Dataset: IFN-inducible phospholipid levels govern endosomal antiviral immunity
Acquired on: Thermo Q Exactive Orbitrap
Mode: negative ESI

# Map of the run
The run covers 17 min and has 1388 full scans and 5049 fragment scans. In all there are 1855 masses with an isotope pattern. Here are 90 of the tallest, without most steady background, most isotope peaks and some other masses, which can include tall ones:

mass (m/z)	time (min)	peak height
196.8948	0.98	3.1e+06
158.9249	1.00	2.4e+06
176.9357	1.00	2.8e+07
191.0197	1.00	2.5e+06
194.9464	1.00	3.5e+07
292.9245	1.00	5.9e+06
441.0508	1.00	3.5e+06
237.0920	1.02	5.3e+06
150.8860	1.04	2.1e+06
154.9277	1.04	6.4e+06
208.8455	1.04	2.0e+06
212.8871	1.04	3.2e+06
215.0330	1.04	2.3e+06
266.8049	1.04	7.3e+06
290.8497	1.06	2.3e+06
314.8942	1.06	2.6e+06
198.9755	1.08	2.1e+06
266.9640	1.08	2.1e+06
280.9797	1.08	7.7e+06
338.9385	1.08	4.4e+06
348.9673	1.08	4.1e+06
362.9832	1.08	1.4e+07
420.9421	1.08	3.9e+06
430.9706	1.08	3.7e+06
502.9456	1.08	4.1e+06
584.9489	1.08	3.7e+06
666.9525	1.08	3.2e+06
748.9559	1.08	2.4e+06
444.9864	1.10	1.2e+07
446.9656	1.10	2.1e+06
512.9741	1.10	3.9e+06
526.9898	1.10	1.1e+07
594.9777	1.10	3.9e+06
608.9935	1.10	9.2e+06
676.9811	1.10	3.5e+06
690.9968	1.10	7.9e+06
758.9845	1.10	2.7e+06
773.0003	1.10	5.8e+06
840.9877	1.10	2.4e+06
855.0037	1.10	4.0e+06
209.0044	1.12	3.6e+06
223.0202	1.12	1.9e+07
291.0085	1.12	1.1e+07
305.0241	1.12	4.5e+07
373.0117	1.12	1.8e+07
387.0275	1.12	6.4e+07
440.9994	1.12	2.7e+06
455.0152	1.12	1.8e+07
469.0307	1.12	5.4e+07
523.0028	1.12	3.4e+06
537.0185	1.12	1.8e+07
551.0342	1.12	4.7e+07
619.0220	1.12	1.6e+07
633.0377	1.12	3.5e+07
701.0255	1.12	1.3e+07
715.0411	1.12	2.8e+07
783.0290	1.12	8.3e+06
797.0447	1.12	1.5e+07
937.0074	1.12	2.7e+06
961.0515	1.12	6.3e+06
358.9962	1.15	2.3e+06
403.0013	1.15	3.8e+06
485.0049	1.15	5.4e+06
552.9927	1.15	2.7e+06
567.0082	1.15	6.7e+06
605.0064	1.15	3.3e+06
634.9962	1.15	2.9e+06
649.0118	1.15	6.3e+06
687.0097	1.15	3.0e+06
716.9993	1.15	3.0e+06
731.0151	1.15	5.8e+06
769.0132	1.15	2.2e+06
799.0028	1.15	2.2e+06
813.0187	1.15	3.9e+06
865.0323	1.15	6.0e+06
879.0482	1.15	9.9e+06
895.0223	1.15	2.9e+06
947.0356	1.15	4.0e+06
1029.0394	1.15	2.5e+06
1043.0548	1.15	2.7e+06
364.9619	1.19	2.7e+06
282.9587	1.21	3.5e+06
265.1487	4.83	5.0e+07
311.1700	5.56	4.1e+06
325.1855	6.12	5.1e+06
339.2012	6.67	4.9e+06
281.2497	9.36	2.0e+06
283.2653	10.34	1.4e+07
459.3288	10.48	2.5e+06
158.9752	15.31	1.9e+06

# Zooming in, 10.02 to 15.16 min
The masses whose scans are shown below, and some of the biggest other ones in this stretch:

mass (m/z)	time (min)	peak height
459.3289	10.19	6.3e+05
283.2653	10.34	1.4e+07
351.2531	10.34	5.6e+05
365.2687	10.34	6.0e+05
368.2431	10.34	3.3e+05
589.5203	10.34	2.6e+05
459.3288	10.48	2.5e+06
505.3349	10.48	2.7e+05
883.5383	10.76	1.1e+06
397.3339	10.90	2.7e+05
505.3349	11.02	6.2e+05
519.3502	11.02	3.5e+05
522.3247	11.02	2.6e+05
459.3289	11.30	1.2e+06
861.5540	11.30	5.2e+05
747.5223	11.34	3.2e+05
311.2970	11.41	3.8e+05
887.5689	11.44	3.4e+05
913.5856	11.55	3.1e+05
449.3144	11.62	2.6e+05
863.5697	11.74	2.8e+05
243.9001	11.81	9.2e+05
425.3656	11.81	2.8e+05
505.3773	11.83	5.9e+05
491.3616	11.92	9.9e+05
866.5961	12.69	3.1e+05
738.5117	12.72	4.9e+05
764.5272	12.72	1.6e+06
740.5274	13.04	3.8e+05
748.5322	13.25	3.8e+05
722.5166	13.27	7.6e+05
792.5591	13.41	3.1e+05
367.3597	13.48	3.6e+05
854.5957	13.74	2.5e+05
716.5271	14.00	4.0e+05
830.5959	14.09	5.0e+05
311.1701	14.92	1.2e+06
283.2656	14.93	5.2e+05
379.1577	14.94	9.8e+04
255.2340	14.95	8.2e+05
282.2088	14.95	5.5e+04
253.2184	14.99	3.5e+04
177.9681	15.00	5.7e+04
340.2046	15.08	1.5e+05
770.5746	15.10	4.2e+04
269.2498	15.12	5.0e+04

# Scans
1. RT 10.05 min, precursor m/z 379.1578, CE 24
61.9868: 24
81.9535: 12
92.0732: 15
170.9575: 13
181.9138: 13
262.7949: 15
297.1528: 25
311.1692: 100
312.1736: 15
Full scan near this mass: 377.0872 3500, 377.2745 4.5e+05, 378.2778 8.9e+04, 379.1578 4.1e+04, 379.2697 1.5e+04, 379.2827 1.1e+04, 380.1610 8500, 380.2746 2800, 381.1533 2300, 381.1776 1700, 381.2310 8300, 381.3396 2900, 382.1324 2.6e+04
Ion formula C18H28NaO5S-; adduct and structure open. (p = 0.90). Class: Benzene and substituted derivatives. This ion alone may not settle the call.
Fragment ions:
297.1528 = C16H25O3S-
311.1692 = C17H27O3S-

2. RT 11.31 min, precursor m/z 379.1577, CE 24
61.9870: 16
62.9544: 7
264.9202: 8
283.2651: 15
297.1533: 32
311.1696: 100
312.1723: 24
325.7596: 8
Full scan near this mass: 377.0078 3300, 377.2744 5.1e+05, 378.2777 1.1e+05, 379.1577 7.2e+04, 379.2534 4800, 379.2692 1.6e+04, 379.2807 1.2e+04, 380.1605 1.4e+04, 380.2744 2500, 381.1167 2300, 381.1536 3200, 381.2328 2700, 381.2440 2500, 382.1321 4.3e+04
Tentative composition C18H28NaO5S-. This ion alone may not settle the call. (p = 0.78).
Fragment ions:
297.1533 = C16H25O3S-
311.1696 = C17H27O3S-

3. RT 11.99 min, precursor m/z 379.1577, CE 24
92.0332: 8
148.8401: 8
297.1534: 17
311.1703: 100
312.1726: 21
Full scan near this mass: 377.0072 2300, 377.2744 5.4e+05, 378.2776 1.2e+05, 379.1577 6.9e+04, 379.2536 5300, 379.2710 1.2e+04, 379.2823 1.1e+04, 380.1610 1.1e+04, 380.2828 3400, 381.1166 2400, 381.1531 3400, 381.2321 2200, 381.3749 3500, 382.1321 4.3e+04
Tentative composition C18H28NaO5S-. This ion alone may not settle the call.

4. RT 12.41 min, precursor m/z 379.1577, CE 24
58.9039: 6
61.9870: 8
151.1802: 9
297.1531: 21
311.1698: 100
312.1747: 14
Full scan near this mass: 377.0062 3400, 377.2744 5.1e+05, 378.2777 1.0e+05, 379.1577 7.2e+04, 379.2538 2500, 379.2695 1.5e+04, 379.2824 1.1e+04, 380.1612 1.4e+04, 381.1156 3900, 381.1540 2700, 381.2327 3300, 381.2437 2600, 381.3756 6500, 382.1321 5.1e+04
C18H28NaO5S-; most likely C17H28O3S as [M-H+HCOONa]-. No structure assigned. This ion alone may not settle the call. (p = 0.77).
Fragment ions:
297.1531 = C16H25O3S-
311.1698 = C17H27O3S-

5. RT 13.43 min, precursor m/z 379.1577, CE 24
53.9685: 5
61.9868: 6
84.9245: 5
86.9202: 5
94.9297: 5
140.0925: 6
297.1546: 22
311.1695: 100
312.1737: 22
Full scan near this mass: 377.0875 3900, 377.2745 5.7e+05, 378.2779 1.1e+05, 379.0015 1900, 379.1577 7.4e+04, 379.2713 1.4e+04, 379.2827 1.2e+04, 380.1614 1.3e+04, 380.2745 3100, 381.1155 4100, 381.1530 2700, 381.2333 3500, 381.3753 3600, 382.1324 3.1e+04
Tentative composition C18H28NaO5S-. This ion alone may not settle the call. (p = 0.68).
Fragment ions:
311.1695 = C17H27O3S-

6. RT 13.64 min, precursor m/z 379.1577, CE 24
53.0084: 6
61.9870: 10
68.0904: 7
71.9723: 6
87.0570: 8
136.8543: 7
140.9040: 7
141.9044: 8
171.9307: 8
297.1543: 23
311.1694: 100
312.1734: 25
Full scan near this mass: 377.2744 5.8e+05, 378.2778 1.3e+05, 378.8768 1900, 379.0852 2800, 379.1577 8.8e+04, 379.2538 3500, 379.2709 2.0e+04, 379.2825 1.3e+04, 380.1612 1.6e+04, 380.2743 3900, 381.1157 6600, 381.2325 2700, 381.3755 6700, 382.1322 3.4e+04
Tentative composition C18H28NaO5S-. This ion alone may not settle the call. (p = 0.72).
Fragment ions:
311.1694 = C17H27O3S-

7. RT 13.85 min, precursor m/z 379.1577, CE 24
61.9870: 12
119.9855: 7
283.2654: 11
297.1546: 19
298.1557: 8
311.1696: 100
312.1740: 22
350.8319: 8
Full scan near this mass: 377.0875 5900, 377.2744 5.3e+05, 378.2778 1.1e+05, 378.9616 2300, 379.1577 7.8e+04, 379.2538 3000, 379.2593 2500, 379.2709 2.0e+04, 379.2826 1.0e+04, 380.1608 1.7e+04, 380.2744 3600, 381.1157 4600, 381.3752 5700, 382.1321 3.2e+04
Tentative composition C18H28NaO5S-. This ion alone may not settle the call. (p = 0.74).
Fragment ions:
311.1696 = C17H27O3S-

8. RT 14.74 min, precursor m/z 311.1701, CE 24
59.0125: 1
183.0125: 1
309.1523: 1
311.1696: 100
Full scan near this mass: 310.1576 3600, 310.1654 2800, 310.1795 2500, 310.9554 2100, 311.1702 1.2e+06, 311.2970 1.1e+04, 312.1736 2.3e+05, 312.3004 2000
C17H27O3S-; most likely C17H28O3S as [M-H]-. No structure assigned.

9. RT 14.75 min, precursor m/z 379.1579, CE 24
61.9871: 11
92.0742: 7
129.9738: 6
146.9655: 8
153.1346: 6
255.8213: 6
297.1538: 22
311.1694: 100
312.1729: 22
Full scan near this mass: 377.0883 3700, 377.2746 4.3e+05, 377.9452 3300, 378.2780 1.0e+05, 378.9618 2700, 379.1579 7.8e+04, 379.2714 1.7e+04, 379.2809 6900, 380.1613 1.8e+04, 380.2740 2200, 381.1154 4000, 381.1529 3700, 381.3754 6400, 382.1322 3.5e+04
Tentative composition C18H28NaO5S-. This ion alone may not settle the call. (p = 0.79).
Fragment ions:
297.1538 = C16H25O3S-
311.1694 = C17H27O3S-

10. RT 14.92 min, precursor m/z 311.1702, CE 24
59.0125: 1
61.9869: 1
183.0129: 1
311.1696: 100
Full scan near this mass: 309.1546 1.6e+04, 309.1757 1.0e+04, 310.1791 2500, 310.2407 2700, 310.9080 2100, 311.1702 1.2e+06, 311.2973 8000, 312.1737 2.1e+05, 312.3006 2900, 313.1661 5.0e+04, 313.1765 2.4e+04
Tentative composition C17H27O3S-.

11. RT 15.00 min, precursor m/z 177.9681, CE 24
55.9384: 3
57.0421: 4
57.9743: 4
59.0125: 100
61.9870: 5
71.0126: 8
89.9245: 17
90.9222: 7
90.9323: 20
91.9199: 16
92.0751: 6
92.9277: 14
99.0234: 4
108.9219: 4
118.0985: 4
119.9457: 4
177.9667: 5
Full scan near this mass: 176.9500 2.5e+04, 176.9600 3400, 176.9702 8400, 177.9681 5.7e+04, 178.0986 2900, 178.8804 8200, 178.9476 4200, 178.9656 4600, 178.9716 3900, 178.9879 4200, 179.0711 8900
Reads as inorganic or metal-containing ion. (p = 0.80)

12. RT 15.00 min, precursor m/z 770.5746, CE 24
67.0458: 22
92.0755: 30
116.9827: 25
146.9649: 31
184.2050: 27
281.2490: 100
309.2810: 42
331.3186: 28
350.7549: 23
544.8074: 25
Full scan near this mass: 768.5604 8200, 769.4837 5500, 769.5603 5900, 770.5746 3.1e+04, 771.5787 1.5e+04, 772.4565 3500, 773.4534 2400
C43H81NO8P-; most likely C43H82NO8P as [M-H]-. No structure assigned. (p = 0.80). Class: Glycerophospholipids.
Fragment ions:
116.9827 = C3HO5-
281.2490 = C18H33O2-
309.2810 = C20H37O2-

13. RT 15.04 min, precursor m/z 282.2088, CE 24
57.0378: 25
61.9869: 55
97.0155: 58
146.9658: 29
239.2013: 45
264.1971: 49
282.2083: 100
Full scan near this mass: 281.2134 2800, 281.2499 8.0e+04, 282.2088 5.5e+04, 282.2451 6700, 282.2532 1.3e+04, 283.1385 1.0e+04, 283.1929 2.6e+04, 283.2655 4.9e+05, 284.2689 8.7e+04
Tentative composition C16H28NO3-.

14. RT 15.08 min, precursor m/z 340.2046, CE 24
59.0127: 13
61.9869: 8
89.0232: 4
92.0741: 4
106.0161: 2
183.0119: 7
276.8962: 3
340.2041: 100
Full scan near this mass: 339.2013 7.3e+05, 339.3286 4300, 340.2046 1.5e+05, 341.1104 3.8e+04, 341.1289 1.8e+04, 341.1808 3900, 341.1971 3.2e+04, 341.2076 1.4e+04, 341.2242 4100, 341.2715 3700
Tentative composition C19H31O3S-. The selected precursor is its M+1 isotope peak.

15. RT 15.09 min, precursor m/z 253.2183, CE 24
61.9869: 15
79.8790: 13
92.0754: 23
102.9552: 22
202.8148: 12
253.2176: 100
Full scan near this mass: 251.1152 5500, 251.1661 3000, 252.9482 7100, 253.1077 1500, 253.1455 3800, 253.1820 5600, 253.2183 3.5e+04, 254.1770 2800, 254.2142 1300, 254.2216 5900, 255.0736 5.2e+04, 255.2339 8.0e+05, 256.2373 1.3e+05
Tentative composition C16H29O2-. May be an in-source fragment.

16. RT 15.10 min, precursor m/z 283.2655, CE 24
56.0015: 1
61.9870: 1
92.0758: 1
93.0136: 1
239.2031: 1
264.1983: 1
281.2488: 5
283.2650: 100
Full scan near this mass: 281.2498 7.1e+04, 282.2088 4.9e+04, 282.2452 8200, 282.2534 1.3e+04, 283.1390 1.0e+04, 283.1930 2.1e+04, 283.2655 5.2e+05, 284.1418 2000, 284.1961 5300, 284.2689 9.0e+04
Ion formula C18H35O2-; adduct and structure open. A better scan would help confirm this.

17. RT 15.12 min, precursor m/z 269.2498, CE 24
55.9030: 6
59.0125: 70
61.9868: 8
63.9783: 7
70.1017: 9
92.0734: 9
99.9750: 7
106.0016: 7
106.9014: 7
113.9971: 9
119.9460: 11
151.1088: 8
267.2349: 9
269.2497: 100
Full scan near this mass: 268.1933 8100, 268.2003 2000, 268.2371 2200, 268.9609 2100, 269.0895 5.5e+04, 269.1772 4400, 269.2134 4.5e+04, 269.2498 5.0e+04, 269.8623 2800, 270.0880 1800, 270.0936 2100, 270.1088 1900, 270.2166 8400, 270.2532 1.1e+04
Ion formula C17H33O2-; adduct and structure open. The spectrum may be mixed.

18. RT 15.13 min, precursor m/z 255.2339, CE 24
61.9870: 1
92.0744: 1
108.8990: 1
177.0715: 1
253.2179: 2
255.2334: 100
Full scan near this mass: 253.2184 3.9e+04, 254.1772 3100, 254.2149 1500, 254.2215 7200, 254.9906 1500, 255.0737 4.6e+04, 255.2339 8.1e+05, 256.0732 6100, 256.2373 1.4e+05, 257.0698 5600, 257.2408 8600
Tentative composition C16H31O2-. May be an in-source fragment.

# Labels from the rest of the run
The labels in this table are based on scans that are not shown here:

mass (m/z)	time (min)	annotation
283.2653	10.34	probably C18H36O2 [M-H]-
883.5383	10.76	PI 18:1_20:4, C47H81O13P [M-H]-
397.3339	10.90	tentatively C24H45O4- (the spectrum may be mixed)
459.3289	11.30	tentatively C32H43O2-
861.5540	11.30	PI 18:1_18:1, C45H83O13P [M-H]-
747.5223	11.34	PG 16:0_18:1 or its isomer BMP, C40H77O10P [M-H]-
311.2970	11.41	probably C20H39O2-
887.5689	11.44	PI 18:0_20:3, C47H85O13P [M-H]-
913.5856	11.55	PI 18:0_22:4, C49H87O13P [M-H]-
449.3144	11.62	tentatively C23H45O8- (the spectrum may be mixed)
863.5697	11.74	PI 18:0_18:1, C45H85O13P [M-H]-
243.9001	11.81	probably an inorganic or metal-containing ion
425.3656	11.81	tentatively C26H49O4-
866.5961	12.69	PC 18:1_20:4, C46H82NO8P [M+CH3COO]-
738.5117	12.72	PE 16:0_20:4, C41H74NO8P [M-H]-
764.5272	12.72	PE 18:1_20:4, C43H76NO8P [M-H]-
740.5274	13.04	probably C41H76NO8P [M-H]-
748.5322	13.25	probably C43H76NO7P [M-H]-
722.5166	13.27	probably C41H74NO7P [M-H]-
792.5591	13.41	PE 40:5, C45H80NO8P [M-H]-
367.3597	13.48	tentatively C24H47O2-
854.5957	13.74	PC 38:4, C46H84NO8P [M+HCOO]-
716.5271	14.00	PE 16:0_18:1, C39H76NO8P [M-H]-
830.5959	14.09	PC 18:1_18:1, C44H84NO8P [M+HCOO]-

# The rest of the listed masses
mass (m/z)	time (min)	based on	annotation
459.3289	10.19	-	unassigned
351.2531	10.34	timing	probably [M-H+HCOONa]- of the molecule that gives 283.2653 (C18H36O2)
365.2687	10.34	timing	probably [M-H+CH3COONa]- of the molecule that gives 283.2653 (C18H36O2)
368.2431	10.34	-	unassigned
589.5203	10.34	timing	probably [2M+Na-2H]- of the molecule that gives 283.2653 (C18H36O2)
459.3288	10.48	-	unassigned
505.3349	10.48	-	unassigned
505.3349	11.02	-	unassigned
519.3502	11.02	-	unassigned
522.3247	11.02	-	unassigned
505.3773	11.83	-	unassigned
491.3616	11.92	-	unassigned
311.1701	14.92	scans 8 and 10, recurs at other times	probably C17H28O3S [M-H]- (perhaps background, or a peak's tail)
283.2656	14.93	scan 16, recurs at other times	probably C18H35O2- (perhaps background, or a peak's tail)
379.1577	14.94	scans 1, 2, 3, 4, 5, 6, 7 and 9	probably C17H28O3S [M-H+HCOONa]-
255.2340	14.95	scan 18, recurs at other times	tentatively C16H31O2- (perhaps background, or a peak's tail)
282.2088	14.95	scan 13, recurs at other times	tentatively C16H28NO3- (perhaps background, or a peak's tail)
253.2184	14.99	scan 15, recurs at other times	tentatively C16H29O2- (perhaps background, or a peak's tail)
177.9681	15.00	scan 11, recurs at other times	probably an inorganic or metal-containing ion (perhaps background, or a peak's tail)
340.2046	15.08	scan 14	perhaps an isotope peak of C19H31O3S-
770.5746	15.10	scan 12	probably C43H82NO8P [M-H]-
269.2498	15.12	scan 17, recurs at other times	probably C17H33O2- (the spectrum may be mixed) (perhaps background, or a peak's tail)

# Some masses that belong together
- At 10.34 min, 4 masses probably come from one molecule, C18H36O2: 283.2653 [M-H]-, 351.2531 [M-H+HCOONa]-, 365.2687 [M-H+CH3COONa]- and 589.5203 [2M+Na-2H]-.